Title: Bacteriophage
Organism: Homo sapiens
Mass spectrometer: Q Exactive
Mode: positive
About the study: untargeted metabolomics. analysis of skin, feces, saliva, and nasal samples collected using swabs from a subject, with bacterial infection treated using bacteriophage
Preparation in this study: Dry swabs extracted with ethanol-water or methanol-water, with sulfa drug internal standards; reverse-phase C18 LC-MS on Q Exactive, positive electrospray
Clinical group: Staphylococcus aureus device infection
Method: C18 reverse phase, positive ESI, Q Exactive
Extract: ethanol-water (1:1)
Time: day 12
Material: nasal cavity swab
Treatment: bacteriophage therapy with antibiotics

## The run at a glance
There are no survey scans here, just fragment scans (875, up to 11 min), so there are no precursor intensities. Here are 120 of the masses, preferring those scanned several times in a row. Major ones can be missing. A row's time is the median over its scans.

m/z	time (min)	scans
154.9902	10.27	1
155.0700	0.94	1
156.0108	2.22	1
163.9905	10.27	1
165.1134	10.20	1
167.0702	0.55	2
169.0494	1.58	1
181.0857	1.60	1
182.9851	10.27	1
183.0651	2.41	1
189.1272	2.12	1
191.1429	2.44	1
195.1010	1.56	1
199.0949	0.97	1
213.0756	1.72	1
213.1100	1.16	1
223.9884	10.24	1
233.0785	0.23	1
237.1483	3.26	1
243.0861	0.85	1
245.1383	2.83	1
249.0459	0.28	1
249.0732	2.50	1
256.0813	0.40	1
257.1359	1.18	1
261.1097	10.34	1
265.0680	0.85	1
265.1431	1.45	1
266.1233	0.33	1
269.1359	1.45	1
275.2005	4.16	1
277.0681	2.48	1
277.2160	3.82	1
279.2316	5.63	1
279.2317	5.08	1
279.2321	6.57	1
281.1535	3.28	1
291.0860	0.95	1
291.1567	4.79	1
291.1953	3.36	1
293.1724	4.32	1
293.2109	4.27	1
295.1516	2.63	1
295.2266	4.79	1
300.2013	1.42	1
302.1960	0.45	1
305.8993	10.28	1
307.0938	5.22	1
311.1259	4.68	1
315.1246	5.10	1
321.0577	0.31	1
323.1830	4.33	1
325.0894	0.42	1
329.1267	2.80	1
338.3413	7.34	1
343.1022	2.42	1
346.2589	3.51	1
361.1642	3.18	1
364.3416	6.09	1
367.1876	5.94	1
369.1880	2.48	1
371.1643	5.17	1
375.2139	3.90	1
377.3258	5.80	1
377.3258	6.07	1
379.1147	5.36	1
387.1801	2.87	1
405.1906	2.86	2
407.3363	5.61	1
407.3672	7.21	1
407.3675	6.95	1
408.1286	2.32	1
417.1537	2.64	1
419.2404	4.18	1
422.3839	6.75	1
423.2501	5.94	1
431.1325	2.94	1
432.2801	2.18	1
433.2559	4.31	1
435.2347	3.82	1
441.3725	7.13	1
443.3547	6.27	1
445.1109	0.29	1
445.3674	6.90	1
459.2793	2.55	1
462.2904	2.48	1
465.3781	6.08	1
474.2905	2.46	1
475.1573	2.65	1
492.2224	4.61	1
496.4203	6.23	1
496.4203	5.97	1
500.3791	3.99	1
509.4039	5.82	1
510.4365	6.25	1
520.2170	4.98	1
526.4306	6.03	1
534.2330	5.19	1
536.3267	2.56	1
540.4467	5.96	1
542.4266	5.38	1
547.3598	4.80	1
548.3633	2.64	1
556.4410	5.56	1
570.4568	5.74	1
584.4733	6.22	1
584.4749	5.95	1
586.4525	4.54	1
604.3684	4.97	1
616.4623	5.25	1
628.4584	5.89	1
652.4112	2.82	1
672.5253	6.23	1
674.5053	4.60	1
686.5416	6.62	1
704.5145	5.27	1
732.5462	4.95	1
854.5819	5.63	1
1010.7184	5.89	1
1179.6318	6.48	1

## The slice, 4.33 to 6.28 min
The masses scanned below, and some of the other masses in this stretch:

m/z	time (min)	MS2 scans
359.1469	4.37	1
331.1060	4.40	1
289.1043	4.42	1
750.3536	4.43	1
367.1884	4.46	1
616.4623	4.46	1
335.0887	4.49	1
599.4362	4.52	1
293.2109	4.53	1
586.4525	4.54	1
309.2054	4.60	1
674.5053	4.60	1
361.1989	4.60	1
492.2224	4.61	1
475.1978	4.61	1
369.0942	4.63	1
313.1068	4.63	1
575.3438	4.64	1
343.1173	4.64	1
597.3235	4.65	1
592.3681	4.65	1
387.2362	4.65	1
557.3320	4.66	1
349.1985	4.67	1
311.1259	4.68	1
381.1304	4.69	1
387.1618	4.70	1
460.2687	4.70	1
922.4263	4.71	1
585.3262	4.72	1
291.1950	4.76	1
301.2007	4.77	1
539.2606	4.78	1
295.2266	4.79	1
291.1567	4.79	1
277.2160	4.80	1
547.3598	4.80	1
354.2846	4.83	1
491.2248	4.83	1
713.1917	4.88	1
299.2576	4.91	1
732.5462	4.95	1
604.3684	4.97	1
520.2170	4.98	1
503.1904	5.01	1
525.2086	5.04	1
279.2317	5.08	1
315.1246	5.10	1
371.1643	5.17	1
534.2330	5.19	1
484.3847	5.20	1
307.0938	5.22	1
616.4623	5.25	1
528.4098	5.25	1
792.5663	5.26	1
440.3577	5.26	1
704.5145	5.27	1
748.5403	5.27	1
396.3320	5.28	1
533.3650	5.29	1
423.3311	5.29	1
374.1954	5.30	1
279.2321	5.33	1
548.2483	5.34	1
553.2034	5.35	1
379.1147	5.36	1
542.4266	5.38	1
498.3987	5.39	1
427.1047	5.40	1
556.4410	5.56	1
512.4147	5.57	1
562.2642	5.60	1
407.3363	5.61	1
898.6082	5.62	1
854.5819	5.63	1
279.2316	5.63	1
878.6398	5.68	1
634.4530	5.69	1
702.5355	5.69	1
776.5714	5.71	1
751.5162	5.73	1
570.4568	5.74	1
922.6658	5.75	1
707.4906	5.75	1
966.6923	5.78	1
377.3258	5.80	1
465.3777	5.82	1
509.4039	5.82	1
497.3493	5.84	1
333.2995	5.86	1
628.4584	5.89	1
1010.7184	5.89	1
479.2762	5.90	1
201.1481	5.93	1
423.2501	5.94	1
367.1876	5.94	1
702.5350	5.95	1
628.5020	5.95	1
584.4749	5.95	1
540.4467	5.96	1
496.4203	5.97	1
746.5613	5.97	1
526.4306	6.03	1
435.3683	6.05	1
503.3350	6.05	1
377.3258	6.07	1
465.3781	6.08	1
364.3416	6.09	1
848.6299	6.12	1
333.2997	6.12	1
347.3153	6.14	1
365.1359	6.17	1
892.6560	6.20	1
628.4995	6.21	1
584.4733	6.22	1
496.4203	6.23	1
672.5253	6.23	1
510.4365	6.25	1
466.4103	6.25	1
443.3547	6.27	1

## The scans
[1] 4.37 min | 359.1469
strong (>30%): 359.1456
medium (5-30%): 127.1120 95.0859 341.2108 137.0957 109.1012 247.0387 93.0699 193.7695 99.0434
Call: Tentative composition C18H24NaO6+. This scan alone may not settle the call. Estimated probability 0.74.
Peak formulas, by exact mass: 359.1456: precursor; 137.0957: C9H13O+; 127.1120: C8H15O+; 109.1012: C8H13+; 99.0434: C5H7O2+; 95.0859: C7H11+; 93.0699: C7H9+

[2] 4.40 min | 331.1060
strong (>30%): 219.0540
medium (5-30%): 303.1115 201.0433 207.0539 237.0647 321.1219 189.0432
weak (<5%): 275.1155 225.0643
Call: Reads as metal adduct ion. Estimated probability 0.88.

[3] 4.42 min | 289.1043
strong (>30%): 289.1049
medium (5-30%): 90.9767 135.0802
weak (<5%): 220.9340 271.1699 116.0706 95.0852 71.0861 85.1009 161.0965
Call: Tentative composition C14H18NaO5+. This scan alone may not settle the call.

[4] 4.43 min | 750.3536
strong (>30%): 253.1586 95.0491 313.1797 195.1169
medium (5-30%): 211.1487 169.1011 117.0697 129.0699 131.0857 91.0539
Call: C34H56NO17+; most likely C34H52O17 as [M+NH4]+. No structure assigned. Estimated probability 0.74.
Peak formulas, by exact mass: 313.1797: C20H25O3+; 253.1586: C18H21O+; 211.1487: C16H19+; 195.1169: C15H15+; 169.1011: C13H13+; 131.0857: C10H11+; 129.0699: C10H9+; 117.0697: C9H9+; 95.0491: C6H7O+; 91.0539: C7H7+

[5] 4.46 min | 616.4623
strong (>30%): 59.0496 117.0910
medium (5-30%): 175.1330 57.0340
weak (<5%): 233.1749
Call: Likely PPG (10), CC(O)COC(C)COC(C)COC(C)COC(C)COC(C)COC(C)COC(C)COC(C)COC(C)CO (C30H62O11, [M+NH4]+). Estimated probability 0.81. Class: Organooxygen compounds.
Peak formulas, by exact mass: 233.1749: C12H25O4+; 175.1330: C9H19O3+; 117.0910: C6H13O2+; 59.0496: C3H7O+; 57.0340: C3H5O+
Possible structures for C30H62O11 [M+NH4]+ (probability): 81% PPG (10), CC(O)COC(C)COC(C)COC(C)COC(C)COC(C)COC(C)COC(C)COC(C)COC(C)CO; 6% CC(O)COC(C)COC(C)COC(C)COC(C)COCC(C)OCC(C)OCC(C)OCC(C)OCC(C)O; 13% none of these

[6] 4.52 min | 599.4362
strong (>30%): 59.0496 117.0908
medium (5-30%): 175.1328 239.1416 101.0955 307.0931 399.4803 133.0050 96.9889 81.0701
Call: Appears at about the same time as scan 5, and the two masses fit one molecule, C30H62O11, as [M+NH4]+ there and [M+H]+ here. Tentatively PPG (10), CC(O)COC(C)COC(C)COC(C)COC(C)COC(C)COC(C)COC(C)COC(C)COC(C)CO (C30H62O11, [M+H]+). Estimated probability 0.70. Class: Organooxygen compounds.
Peak formulas, by exact mass: 175.1328: C9H19O3+; 117.0908: C6H13O2+; 101.0955: C6H13O+; 81.0701: C6H9+; 59.0496: C3H7O+
Possible structures for C30H62O11 [M+H]+ (probability): 70% PPG (10), CC(O)COC(C)COC(C)COC(C)COC(C)COC(C)COC(C)COC(C)COC(C)COC(C)CO; 5% CC(O)COC(C)COC(C)COC(C)COC(C)COCC(C)OCC(C)OCC(C)OCC(C)OCC(C)O; 25% none of these

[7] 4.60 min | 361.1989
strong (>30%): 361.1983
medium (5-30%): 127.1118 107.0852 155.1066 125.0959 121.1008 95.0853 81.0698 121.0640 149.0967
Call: Tentative composition C19H30NaO5+. This scan alone may not settle the call. Estimated probability 0.83.
Peak formulas, by exact mass: 361.1983: precursor; 155.1066: C9H15O2+; 149.0967: C10H13O+; 127.1118: C8H15O+; 125.0959: C8H13O+; 121.1008: C9H13+; 121.0640: C8H9O+; 107.0852: C8H11+; 95.0853: C7H11+; 81.0698: C6H9+
Possible structures for C19H30O5 [M+Na]+ (probability): 16% idebenone, COC1=C(OC)C(=O)C(CCCCCCCCCCO)=C(C)C1=O; 5% C=C(C(CC1OC1(C)C)OC(C)=O)C1CC(C)CCC1OC(C)=O; 5% C=C(C(CC1OC1(C)C)OC(C)=O)C1CCC(C)CC1OC(C)=O; 74% none of these

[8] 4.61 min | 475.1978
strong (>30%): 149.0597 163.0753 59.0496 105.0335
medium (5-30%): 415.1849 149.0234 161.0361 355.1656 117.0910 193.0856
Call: Fragments with one fitting formula: 117.0910 C6H13O2+, 59.0496 C3H7O+. Formula: undetermined. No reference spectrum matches.

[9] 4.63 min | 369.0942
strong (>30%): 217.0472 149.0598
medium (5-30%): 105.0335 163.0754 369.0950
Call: Tentative formulas, best first: C18H18NaO7+, score 0.73. Top candidate: [M+Na]+ of C18H18O7. Under C18H18NaO7+: assigned product ions: 217.0472 C10H10NaO4+, 163.0754 C10H11O2+, 149.0598 C9H9O2+, 105.0335 C7H5O+. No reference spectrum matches.

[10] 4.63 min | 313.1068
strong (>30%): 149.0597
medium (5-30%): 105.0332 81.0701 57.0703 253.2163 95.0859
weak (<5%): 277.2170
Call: C18H17O5+; most likely C18H16O5 as [M+H]+. No structure assigned. Estimated probability 0.75.
Peak formulas, by exact mass: 149.0597: C9H9O2+ (C9H8O3 lost); 105.0332: C7H5O+; 95.0859: C7H11+; 81.0701: C6H9+; 57.0703: C4H9+

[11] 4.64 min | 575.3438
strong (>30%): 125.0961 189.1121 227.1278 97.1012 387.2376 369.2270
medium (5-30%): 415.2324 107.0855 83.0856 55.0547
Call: Tentative composition C29H51O11+.
Peak formulas, by exact mass: 415.2324: C21H35O8+ (C8H16O3 lost); 387.2376: C20H35O7+ (C9H16O4 lost); 369.2270: C20H33O6+; 227.1278: C12H19O4+; 189.1121: C9H17O4+; 125.0961: C8H13O+; 107.0855: C8H11+; 97.1012: C7H13+; 83.0856: C6H11+; 55.0547: C4H7+

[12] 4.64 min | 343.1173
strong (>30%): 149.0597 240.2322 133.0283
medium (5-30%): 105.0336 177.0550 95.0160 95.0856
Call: C19H19O6+; most likely C19H18O6 as [M+H]+. No structure assigned. Estimated probability 0.82. Class: Benzene and substituted derivatives.
Peak formulas, by exact mass: 177.0550: C10H9O3+ (C9H10O3 lost); 149.0597: C9H9O2+ (C10H10O4 lost); 133.0283: C8H5O2+; 105.0336: C7H5O+; 95.0856: C7H11+

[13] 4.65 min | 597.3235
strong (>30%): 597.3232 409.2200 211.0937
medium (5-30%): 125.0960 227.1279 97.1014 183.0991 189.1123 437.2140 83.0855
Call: Tentative composition C29H50NaO11+.
Peak formulas, by exact mass: 597.3232: precursor; 437.2140: C21H34NaO8+ (C8H16O3 lost); 409.2200: C20H34NaO7+ (C9H16O4 lost); 227.1279: C12H19O4+; 211.0937: C9H16NaO4+; 189.1123: C9H17O4+; 183.0991: C8H16NaO3+; 125.0960: C8H13O+; 97.1014: C7H13+; 83.0855: C6H11+

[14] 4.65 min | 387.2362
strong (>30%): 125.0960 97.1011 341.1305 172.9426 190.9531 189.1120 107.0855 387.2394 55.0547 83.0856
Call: Tentative composition C20H35O7+. This scan alone may not settle the call. Estimated probability 0.87.
Peak formulas, by exact mass: 387.2394: precursor; 189.1120: C9H17O4+ (C11H18O3 lost); 125.0960: C8H13O+; 107.0855: C8H11+; 97.1011: C7H13+; 83.0856: C6H11+; 55.0547: C4H7+

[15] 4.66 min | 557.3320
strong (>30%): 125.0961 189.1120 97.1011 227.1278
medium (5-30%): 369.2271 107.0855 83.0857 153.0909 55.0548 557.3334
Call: Tentative composition C29H49O10+. This scan alone may not settle the call. Estimated probability 0.89.
Peak formulas, by exact mass: 557.3334: precursor; 369.2271: C20H33O6+ (C9H16O4 lost); 227.1278: C12H19O4+; 189.1120: C9H17O4+; 153.0909: C9H13O2+; 125.0961: C8H13O+; 107.0855: C8H11+; 97.1011: C7H13+; 83.0857: C6H11+; 55.0548: C4H7+

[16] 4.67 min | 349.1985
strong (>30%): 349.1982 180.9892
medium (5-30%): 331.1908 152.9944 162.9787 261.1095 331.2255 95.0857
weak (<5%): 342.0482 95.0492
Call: C18H30NaO5+; most likely C18H30O5 as [M+Na]+. No structure assigned.

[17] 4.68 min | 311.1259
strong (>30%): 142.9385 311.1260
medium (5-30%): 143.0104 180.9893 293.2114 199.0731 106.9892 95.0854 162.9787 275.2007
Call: Fragments with one fitting formula: 95.0854 C7H11+. Formula: undetermined. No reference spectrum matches.

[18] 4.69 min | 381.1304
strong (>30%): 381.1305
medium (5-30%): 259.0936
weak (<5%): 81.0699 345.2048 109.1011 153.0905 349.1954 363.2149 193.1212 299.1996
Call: Tentative composition C20H22NaO6+. Estimated probability 0.80.
Peak formulas, by exact mass: 381.1305: precursor; 259.0936: C13H16NaO4+ (C7H6O2 lost); 153.0905: C9H13O2+; 109.1011: C8H13+; 81.0699: C6H9+

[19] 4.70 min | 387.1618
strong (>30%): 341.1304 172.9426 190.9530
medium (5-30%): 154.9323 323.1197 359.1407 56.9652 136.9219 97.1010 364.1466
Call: Fragments with one fitting formula: 97.1010 C7H13+. Formula: undetermined. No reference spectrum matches.

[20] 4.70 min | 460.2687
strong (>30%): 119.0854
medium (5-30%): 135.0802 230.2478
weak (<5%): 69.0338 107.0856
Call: Tentative formulas, best first: C26H38NO6+, score 0.86. Under C26H38NO6+: assigned ions: 230.2478 C14H32NO+, 135.0802 C9H11O+, 119.0854 C9H11+, 107.0856 C8H11+, 69.0338 C4H5O+. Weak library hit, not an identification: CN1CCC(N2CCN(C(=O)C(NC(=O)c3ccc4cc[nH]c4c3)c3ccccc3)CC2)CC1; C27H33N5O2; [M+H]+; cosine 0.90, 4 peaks.

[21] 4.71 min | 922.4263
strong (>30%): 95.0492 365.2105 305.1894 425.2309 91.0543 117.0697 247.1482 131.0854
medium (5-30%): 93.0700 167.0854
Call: Fragments with one fitting formula: 131.0854 C10H11+, 117.0697 C9H9+, 95.0492 C6H7O+, 93.0700 C7H9+, 91.0543 C7H7+. Formula: undetermined. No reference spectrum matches.

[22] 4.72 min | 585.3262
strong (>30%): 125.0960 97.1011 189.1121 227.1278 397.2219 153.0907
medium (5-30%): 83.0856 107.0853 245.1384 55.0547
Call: Tentative composition C30H49O11+.
Peak formulas, by exact mass: 397.2219: C21H33O7+ (C9H16O4 lost); 245.1384: C12H21O5+; 227.1278: C12H19O4+; 189.1121: C9H17O4+; 153.0907: C9H13O2+; 125.0960: C8H13O+; 107.0853: C8H11+; 97.1011: C7H13+; 83.0856: C6H11+; 55.0547: C4H7+

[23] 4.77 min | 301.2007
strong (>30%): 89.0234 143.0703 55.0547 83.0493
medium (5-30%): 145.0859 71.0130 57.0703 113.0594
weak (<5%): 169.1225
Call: The ion is C16H29O5+. Estimated probability 0.95. Class: Fatty Acyls.
Peak formulas, by exact mass: 169.1225: C10H17O2+ (C6H12O3 lost); 145.0859: C7H13O3+ (C9H16O2 lost); 143.0703: C7H11O3+ (C9H18O2 lost); 113.0594: C6H9O2+ (C10H20O3 lost); 89.0234: C3H5O3+; 83.0493: C5H7O+; 71.0130: C3H3O2+; 57.0703: C4H9+; 55.0547: C4H7+
Possible structures for C16H28O5 [M+H]+ (probability): 7% C=C(C)COC(CC(=O)OCCCC)C(=O)OCCCC (in silico); 3% C=CCCOC(CC(=O)OCCCC)C(=O)OCCCC (in silico); 90% none of these

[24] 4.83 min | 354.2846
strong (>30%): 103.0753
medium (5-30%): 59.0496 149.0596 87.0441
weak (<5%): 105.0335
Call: C17H40NO6+; most likely C17H36O6 as [M+NH4]+. No structure assigned. Estimated probability 0.94. Class: Organooxygen compounds.
Peak formulas, by exact mass: 105.0335: C7H5O+; 103.0753: C5H11O2+; 87.0441: C4H7O2+; 59.0496: C3H7O+
Possible structures for C17H36O6 [M+NH4]+ (probability): 42% CCCCOCCOCCOCOCCOCCOCCCC; 58% none of these

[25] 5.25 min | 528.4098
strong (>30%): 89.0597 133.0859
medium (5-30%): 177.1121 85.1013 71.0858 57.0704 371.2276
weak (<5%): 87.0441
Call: [M+NH4]+ of C26H54O9; probably CCCCCCCCCCOCCOCCOCCOCCOCCOCCOCCOCCO or a near isomer. Estimated probability 0.71. Class: Organooxygen compounds.
Peak formulas, by exact mass: 371.2276: C16H35O9+ (C10H23N lost); 177.1121: C8H17O4+; 133.0859: C6H13O3+; 89.0597: C4H9O2+; 87.0441: C4H7O2+; 85.1013: C6H13+; 71.0858: C5H11+; 57.0704: C4H9+

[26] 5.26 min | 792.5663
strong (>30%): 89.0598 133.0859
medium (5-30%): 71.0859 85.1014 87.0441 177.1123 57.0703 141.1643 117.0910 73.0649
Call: [M+NH4]+ of C38H78O15; probably CCCCCCCCCCOCCOCCOCCOCCOCCOCCOCCOCCOCCOCCOCCOCCOCCOCCO or a near isomer. Estimated probability 0.70. Class: Organooxygen compounds.
Peak formulas, by exact mass: 177.1123: C8H17O4+; 141.1643: C10H21+; 133.0859: C6H13O3+; 117.0910: C6H13O2+; 89.0598: C4H9O2+; 87.0441: C4H7O2+; 85.1014: C6H13+; 73.0649: C4H9O+; 71.0859: C5H11+; 57.0703: C4H9+

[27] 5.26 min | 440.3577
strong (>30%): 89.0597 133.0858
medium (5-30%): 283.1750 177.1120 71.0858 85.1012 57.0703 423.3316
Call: [M+NH4]+ of C22H46O7; a weak lead is CCCCCCCCCCOCCOCCOCCOCCOCCOCCO or something close to it. Estimated probability 0.63. Class: Organooxygen compounds.
Peak formulas, by exact mass: 423.3316: C22H47O7+ (NH3 lost); 283.1750: C12H27O7+ (C10H23N lost); 177.1120: C8H17O4+; 133.0858: C6H13O3+; 89.0597: C4H9O2+; 85.1012: C6H13+; 71.0858: C5H11+; 57.0703: C4H9+

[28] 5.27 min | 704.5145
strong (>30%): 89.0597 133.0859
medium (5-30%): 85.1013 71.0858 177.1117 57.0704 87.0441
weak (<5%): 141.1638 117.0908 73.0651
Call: [M+NH4]+ of C34H70O13; a weak lead is CCCCCCCCCCOCCOCCOCCOCCOCCOCCOCCOCCOCCOCCOCCOCCO or something close to it. Estimated probability 0.57. Class: Organooxygen compounds.
Peak formulas, by exact mass: 177.1117: C8H17O4+; 141.1638: C10H21+; 133.0859: C6H13O3+; 117.0908: C6H13O2+; 89.0597: C4H9O2+; 87.0441: C4H7O2+; 85.1013: C6H13+; 73.0651: C4H9O+; 71.0858: C5H11+; 57.0704: C4H9+

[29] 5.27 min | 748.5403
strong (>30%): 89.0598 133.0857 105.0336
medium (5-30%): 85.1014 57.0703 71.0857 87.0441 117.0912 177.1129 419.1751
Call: [M+NH4]+ of C36H74O14; a weak lead is CCCCCCCCCCOCCOCCOCCOCCOCCOCCOCCOCCOCCOCCOCCOCCOCCO or something close to it. Estimated probability 0.58. Class: Organooxygen compounds.
Peak formulas, by exact mass: 177.1129: C8H17O4+; 133.0857: C6H13O3+; 117.0912: C6H13O2+; 105.0336: C7H5O+; 89.0598: C4H9O2+; 87.0441: C4H7O2+; 85.1014: C6H13+; 71.0857: C5H11+; 57.0703: C4H9+

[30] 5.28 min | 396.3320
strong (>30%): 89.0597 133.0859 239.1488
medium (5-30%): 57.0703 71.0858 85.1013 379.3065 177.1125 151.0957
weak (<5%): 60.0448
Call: [M+NH4]+ of C20H42O6; a weak lead is 2-[2-[2-[2-(2-decoxyethoxy)ethoxy]ethoxy]ethoxy]ethanol, CCCCCCCCCCOCCOCCOCCOCCOCCO or something close to it. Estimated probability 0.52.
Peak formulas, by exact mass: 239.1488: C10H23O6+ (C10H23N lost); 177.1125: C8H17O4+; 151.0957: C6H15O4+; 133.0859: C6H13O3+; 89.0597: C4H9O2+; 85.1013: C6H13+; 71.0858: C5H11+; 57.0703: C4H9+

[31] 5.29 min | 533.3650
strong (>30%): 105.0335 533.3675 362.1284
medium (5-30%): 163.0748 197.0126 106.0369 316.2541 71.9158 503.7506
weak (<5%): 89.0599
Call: Comes out with scan 25, and the two masses fit one molecule, C26H54O9, as [M+NH4]+ there and [M+Na]+ here. [M+Na]+ of C26H54O9; a weak lead is CCCCCCCCCCOCCOCCOCCOCCOCCOCCOCCOCCO or something close to it. Estimated probability 0.66. Class: Organooxygen compounds. Another ion of the same compound would help confirm this.
Peak formulas, by exact mass: 533.3675: precursor; 163.0748: C10H11O2+; 105.0335: C7H5O+; 89.0599: C4H9O2+

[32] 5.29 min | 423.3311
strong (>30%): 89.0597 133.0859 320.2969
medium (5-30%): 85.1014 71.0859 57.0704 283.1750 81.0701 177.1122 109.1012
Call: Elutes with scan 27, and the two masses fit one molecule, C22H46O7, as [M+NH4]+ there and [M+H]+ here. [M+H]+ of C22H46O7; a weak lead is CCCCCCCCCCOCCOCCOCCOCCOCCOCCO or something close to it. Estimated probability 0.57. Class: Organooxygen compounds.
Peak formulas, by exact mass: 283.1750: C12H27O7+ (C10H20 lost); 177.1122: C8H17O4+; 133.0859: C6H13O3+; 109.1012: C8H13+; 89.0597: C4H9O2+; 85.1014: C6H13+; 81.0701: C6H9+; 71.0859: C5H11+; 57.0704: C4H9+

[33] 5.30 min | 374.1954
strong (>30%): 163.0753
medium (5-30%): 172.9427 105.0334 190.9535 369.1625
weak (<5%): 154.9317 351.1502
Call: Tentative composition C21H28NO5+. Estimated probability 0.66.
Peak formulas, by exact mass: 163.0753: C10H11O2+; 105.0334: C7H5O+

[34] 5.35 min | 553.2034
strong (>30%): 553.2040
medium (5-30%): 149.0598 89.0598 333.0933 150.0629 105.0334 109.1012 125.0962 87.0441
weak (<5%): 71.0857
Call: C28H34NaO10+; most likely C28H34O10 as [M+Na]+. No structure assigned. Estimated probability 0.90. Class: Benzene and substituted derivatives. Another ion of the same compound would help confirm this.
Peak formulas, by exact mass: 553.2040: precursor; 149.0598: C9H9O2+; 125.0962: C8H13O+; 109.1012: C8H13+; 105.0334: C7H5O+; 89.0598: C4H9O2+; 87.0441: C4H7O2+; 71.0857: C5H11+

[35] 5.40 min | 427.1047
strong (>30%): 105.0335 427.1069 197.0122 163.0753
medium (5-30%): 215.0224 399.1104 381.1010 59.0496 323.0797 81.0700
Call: Precursor loses CO to 399.1104. Fragments with one fitting formula: 81.0700 C6H9+, 59.0496 C3H7O+. Formula: undetermined. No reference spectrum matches.

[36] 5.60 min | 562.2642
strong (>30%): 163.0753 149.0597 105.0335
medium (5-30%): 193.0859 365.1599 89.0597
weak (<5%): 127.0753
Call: C29H40NO10+; most likely C29H36O10 as [M+NH4]+. No structure assigned. Estimated probability 0.90. Class: Benzene and substituted derivatives.
Peak formulas, by exact mass: 365.1599: C19H25O7+ (C10H15NO3 lost); 193.0859: C11H13O3+; 163.0753: C10H11O2+; 149.0597: C9H9O2+; 127.0753: C7H11O2+; 105.0335: C7H5O+; 89.0597: C4H9O2+

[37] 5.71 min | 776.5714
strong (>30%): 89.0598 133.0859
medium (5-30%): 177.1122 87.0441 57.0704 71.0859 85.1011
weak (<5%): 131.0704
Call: Tentative composition C38H82NO14+. Estimated probability 0.50. Class: Organooxygen compounds.
Peak formulas, by exact mass: 177.1122: C8H17O4+; 133.0859: C6H13O3+; 131.0704: C6H11O3+; 89.0598: C4H9O2+; 87.0441: C4H7O2+; 85.1011: C6H13+; 71.0859: C5H11+; 57.0704: C4H9+
Possible structures for C38H78O14 [M+NH4]+ (probability): 42% CCCCCCCCCCCCOCCOCCOCCOCCOCCOCCOCCOCCOCCOCCOCCOCCOCCO; 58% none of these

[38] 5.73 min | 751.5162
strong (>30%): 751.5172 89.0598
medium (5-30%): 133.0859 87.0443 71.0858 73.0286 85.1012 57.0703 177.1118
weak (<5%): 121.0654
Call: C37H76NaO13+; most likely C37H76O13 as [M+Na]+. No structure assigned. Estimated probability 0.91. Class: Organooxygen compounds. Another ion of the same compound would help confirm this.
Peak formulas, by exact mass: 751.5172: precursor; 177.1118: C8H17O4+; 133.0859: C6H13O3+; 121.0654: C8H9O+; 89.0598: C4H9O2+; 87.0443: C4H7O2+; 85.1012: C6H13+; 73.0286: C3H5O2+; 71.0858: C5H11+; 57.0703: C4H9+

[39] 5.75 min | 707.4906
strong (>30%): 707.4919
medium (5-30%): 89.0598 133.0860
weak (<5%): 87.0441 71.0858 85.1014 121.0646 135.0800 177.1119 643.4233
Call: C35H72NaO12+; most likely C35H72O12 as [M+Na]+. No structure assigned. Estimated probability 0.91. Class: Organooxygen compounds. Another ion of the same compound would help confirm this.
Peak formulas, by exact mass: 707.4919: precursor; 177.1119: C8H17O4+; 135.0800: C9H11O+; 133.0860: C6H13O3+; 121.0646: C8H9O+; 89.0598: C4H9O2+; 87.0441: C4H7O2+; 85.1014: C6H13+; 71.0858: C5H11+

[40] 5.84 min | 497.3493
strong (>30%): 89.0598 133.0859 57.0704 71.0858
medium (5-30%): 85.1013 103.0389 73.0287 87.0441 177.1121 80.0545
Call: Fragments with one fitting formula: 133.0859 C6H13O3+, 103.0389 C4H7O3+, 89.0598 C4H9O2+, 87.0441 C4H7O2+, 85.1013 C6H13+, 73.0287 C3H5O2+, 71.0858 C5H11+. Formula: undetermined. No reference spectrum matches.

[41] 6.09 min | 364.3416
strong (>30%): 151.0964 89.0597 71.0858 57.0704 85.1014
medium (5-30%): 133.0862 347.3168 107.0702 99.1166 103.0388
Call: C20H46NO4+; most likely C20H42O4 as [M+NH4]+. No structure assigned. Estimated probability 0.98. Class: Organooxygen compounds.
Peak formulas, by exact mass: 151.0964: C6H15O4+; 107.0702: C4H11O3+; 103.0388: C4H7O3+; 99.1166: C7H15+; 85.1014: C6H13+; 71.0858: C5H11+; 57.0704: C4H9+
Possible structures for C20H42O4 [M+NH4]+ (probability): 44% 2-[2-(2-tetradecoxyethoxy)ethoxy]ethanol, CCCCCCCCCCCCCCOCCOCCOCCO; 56% none of these

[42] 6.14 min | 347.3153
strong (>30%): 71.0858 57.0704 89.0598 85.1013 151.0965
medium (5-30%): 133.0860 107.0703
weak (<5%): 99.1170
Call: Elutes with scan 41, and the two masses fit one molecule, C20H42O4, as [M+NH4]+ there and [M+H]+ here. [M+H]+ of C20H42O4; probably 2-[2-(2-tetradecoxyethoxy)ethoxy]ethanol, CCCCCCCCCCCCCCOCCOCCOCCO or a near isomer. Estimated probability 0.71. Class: Organooxygen compounds.
Peak formulas, by exact mass: 151.0965: C6H15O4+ (C14H28 lost); 107.0703: C4H11O3+; 99.1170: C7H15+; 85.1013: C6H13+; 71.0858: C5H11+; 57.0704: C4H9+

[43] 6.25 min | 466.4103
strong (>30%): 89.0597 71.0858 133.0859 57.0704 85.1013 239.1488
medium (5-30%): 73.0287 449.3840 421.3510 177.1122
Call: C25H56NO6+; most likely C25H52O6 as [M+NH4]+. No structure assigned. Estimated probability 0.96. Class: Organooxygen compounds.
Peak formulas, by exact mass: 449.3840: C25H53O6+ (NH3 lost); 239.1488: C10H23O6+; 85.1013: C6H13+; 73.0287: C3H5O2+; 71.0858: C5H11+; 57.0704: C4H9+

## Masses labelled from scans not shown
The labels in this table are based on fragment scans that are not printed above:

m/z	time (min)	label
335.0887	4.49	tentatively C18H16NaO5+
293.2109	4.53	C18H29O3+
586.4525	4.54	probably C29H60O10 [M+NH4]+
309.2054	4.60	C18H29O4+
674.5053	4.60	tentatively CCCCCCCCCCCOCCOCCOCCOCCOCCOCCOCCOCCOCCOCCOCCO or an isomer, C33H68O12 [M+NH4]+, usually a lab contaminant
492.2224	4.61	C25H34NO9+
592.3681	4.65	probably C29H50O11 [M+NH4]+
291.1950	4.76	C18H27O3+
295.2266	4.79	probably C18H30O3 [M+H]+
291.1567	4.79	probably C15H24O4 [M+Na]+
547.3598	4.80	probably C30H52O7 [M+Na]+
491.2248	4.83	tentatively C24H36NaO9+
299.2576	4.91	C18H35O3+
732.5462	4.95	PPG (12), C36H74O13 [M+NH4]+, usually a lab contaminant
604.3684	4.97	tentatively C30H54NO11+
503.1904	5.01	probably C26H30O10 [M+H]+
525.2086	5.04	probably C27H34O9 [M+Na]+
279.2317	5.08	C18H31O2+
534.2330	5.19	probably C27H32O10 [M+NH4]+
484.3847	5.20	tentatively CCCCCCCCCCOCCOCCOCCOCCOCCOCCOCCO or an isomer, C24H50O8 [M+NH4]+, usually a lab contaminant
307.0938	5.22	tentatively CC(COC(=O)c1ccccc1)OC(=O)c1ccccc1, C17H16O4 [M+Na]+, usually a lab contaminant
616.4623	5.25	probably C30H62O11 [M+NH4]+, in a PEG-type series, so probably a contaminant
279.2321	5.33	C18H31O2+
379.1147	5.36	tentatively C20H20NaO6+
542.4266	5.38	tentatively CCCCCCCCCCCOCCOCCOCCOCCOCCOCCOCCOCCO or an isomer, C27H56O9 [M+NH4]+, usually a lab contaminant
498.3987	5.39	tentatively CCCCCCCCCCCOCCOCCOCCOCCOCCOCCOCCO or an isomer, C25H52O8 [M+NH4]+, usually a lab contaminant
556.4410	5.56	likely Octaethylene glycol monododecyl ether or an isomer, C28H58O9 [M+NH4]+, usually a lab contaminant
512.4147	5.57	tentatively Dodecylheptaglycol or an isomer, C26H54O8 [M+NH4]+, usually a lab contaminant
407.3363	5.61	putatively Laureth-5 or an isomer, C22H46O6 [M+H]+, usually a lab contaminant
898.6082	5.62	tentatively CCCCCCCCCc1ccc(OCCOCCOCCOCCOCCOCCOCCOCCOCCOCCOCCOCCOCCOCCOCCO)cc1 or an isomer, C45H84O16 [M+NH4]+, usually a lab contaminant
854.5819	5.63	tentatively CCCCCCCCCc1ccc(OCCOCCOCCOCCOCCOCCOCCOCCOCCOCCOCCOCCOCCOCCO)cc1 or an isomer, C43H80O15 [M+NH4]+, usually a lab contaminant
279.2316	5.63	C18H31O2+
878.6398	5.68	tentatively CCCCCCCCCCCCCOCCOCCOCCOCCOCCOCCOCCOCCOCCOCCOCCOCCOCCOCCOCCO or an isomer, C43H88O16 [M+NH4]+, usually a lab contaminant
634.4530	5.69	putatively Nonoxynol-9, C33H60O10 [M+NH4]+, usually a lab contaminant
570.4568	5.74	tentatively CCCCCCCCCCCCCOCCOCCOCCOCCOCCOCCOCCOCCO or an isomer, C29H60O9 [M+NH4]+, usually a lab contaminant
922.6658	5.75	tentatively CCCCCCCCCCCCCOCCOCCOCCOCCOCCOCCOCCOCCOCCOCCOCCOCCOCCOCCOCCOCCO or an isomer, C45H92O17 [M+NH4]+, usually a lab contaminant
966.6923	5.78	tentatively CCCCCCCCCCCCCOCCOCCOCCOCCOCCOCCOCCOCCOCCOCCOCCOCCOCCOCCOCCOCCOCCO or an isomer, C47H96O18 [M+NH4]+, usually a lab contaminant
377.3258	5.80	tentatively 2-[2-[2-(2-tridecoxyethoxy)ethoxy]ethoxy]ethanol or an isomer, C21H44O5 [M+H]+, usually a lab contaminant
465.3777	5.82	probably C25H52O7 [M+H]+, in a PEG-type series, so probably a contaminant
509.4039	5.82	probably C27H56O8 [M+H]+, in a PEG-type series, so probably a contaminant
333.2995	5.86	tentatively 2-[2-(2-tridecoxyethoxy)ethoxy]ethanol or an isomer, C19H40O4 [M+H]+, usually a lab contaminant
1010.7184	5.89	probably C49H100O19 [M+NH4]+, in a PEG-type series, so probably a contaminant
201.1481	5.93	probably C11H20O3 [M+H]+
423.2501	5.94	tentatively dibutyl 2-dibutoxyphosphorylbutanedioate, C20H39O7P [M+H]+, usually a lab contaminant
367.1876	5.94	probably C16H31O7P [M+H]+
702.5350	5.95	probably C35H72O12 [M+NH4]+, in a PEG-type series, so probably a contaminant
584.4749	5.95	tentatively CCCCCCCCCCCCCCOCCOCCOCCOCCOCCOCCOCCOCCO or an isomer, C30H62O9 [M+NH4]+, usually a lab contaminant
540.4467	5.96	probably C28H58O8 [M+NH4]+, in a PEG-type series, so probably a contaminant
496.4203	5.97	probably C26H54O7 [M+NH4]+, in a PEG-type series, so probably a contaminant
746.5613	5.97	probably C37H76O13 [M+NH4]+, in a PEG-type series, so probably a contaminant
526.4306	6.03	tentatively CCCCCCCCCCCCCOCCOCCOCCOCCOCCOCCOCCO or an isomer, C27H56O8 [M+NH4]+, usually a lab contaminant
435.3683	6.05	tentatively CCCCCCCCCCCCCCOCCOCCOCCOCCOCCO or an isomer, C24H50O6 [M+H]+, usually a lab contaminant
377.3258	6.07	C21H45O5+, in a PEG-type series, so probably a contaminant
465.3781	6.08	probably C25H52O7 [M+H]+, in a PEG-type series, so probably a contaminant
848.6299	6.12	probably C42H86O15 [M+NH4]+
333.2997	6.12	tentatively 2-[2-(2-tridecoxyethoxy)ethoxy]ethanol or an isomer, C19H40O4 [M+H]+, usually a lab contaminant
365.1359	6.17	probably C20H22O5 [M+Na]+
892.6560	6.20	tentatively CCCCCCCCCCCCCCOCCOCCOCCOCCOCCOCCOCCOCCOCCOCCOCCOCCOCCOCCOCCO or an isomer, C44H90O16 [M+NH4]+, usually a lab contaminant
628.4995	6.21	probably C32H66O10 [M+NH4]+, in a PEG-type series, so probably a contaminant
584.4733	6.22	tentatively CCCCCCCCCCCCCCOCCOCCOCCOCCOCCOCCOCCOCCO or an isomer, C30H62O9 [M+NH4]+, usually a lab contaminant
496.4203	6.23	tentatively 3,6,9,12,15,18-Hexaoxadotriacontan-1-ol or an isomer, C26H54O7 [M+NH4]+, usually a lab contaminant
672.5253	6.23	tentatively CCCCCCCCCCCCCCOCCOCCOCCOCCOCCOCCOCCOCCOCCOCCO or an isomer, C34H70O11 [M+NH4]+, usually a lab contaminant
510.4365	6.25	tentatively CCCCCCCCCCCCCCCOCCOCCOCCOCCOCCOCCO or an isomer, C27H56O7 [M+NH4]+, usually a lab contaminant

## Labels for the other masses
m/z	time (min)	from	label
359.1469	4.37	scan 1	tentatively C18H24NaO6+
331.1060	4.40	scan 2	probably a metal adduct ion
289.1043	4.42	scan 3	tentatively C14H18NaO5+
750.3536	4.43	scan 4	probably C34H52O17 [M+NH4]+
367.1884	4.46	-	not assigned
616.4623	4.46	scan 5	likely PPG (10), C30H62O11 [M+NH4]+, usually a lab contaminant
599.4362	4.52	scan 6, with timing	probably [M+H]+ of the molecule that gives 616.4623 (likely PPG (10)), usually a lab contaminant
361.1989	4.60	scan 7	tentatively C19H30NaO5+
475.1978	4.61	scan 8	not assigned
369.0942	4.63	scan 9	not assigned
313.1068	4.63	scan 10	probably C18H16O5 [M+H]+
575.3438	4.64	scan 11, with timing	probably [M+H]+ of the molecule that gives 592.3681 (C29H50O11)
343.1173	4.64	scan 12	probably C19H18O6 [M+H]+
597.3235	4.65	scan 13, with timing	probably [M+Na]+ of the molecule that gives 592.3681 (C29H50O11)
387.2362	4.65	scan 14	tentatively C20H35O7+
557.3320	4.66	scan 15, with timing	probably [M+H-H2O]+ of the molecule that gives 592.3681 (C29H50O11)
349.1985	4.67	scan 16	probably C18H30O5 [M+Na]+
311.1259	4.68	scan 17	not assigned
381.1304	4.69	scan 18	tentatively C20H22NaO6+
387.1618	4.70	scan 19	not assigned
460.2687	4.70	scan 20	not assigned
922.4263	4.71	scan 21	not assigned
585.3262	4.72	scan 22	tentatively C30H49O11+
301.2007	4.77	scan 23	C16H29O5+
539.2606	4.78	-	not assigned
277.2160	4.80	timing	probably [M+H-H2O]+ of the molecule that gives 295.2266 (C18H30O3)
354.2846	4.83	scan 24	probably C17H36O6 [M+NH4]+
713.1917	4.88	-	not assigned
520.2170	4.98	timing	probably [M+NH4]+ of the molecule that gives 503.1904 (C26H30O10)
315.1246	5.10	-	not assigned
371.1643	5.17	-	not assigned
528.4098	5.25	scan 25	likely CCCCCCCCCCOCCOCCOCCOCCOCCOCCOCCOCCO or an isomer, C26H54O9 [M+NH4]+, usually a lab contaminant
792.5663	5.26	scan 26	likely CCCCCCCCCCOCCOCCOCCOCCOCCOCCOCCOCCOCCOCCOCCOCCOCCOCCO or an isomer, C38H78O15 [M+NH4]+, usually a lab contaminant
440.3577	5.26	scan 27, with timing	probably [M+NH4]+ of the molecule that gives 423.3311 (tentatively CCCCCCCCCCOCCOCCOCCOCCOCCOCCO or an isomer), usually a lab contaminant
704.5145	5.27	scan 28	tentatively CCCCCCCCCCOCCOCCOCCOCCOCCOCCOCCOCCOCCOCCOCCOCCO or an isomer, C34H70O13 [M+NH4]+, usually a lab contaminant
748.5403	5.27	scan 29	tentatively CCCCCCCCCCOCCOCCOCCOCCOCCOCCOCCOCCOCCOCCOCCOCCOCCO or an isomer, C36H74O14 [M+NH4]+, usually a lab contaminant
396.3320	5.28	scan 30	tentatively 2-[2-[2-[2-(2-decoxyethoxy)ethoxy]ethoxy]ethoxy]ethanol or an isomer, C20H42O6 [M+NH4]+, usually a lab contaminant
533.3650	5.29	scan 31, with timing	probably [M+Na]+ of the molecule that gives 528.4098 (likely CCCCCCCCCCOCCOCCOCCOCCOCCOCCOCCOCCO or an isomer), usually a lab contaminant
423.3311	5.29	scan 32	tentatively CCCCCCCCCCOCCOCCOCCOCCOCCOCCO or an isomer, C22H46O7 [M+H]+, usually a lab contaminant
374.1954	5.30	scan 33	tentatively C21H28NO5+
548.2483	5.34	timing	probably [M+NH4]+ of the molecule that gives 553.2034 (C28H34O10)
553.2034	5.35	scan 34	probably C28H34O10 [M+Na]+
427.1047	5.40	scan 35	not assigned
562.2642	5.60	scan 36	probably C29H36O10 [M+NH4]+
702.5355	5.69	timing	probably [M+NH4]+ of the molecule that gives 707.4906 (C35H72O12)
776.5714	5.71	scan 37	tentatively C38H82NO14+, in a PEG-type series, so probably a contaminant
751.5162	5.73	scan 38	probably C37H76O13 [M+Na]+
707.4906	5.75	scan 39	probably C35H72O12 [M+Na]+
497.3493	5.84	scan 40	not assigned
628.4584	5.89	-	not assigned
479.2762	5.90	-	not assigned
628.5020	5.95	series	probably a PEG-type polymer or detergent, in a series 44.026 Da apart in neutral mass
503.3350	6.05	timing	probably [M+K]+ of the molecule that gives 465.3781 (C25H52O7), in a PEG-type series, so probably a contaminant
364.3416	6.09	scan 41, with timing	probably [M+NH4]+ of the molecule that gives 347.3153 (likely 2-[2-(2-tetradecoxyethoxy)ethoxy]ethanol or an isomer), usually a lab contaminant
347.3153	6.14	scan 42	likely 2-[2-(2-tetradecoxyethoxy)ethoxy]ethanol or an isomer, C20H42O4 [M+H]+, usually a lab contaminant
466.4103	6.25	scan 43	probably C25H52O6 [M+NH4]+
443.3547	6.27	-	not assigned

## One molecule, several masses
- At 4.46 min, 2 masses probably come from one molecule, likely PPG (10) (C30H62O11), usually a lab contaminant: 616.4623 [M+NH4]+ and 599.4362 [M+H]+.
- At 4.65 min, 4 masses probably come from one molecule, C29H50O11: 592.3681 [M+NH4]+, 575.3438 [M+H]+, 597.3235 [M+Na]+ and 557.3320 [M+H-H2O]+.
- At 4.79 min, 2 masses probably come from one molecule, C18H30O3: 295.2266 [M+H]+ and 277.2160 [M+H-H2O]+.
- At 5.01 min, 2 masses probably come from one molecule, C26H30O10: 503.1904 [M+H]+ and 520.2170 [M+NH4]+.
- At 5.25 min, 2 masses probably come from one molecule, likely CCCCCCCCCCOCCOCCOCCOCCOCCOCCOCCOCCO or an isomer (C26H54O9), usually a lab contaminant: 528.4098 [M+NH4]+ and 533.3650 [M+Na]+.
- At 5.29 min, 2 masses probably come from one molecule, tentatively CCCCCCCCCCOCCOCCOCCOCCOCCOCCO or an isomer (C22H46O7), usually a lab contaminant: 423.3311 [M+H]+ and 440.3577 [M+NH4]+.
- At 5.35 min, 2 masses probably come from one molecule, C28H34O10: 553.2034 [M+Na]+ and 548.2483 [M+NH4]+.
- At 5.75 min, 2 masses probably come from one molecule, C35H72O12: 707.4906 [M+Na]+ and 702.5355 [M+NH4]+.
- At 6.08 min, 2 masses probably come from one molecule, C25H52O7, in a PEG-type series, so probably a contaminant: 465.3781 [M+H]+ and 503.3350 [M+K]+.
- At 6.14 min, 2 masses probably come from one molecule, likely 2-[2-(2-tetradecoxyethoxy)ethoxy]ethanol or an isomer (C20H42O4), usually a lab contaminant: 347.3153 [M+H]+ and 364.3416 [M+NH4]+.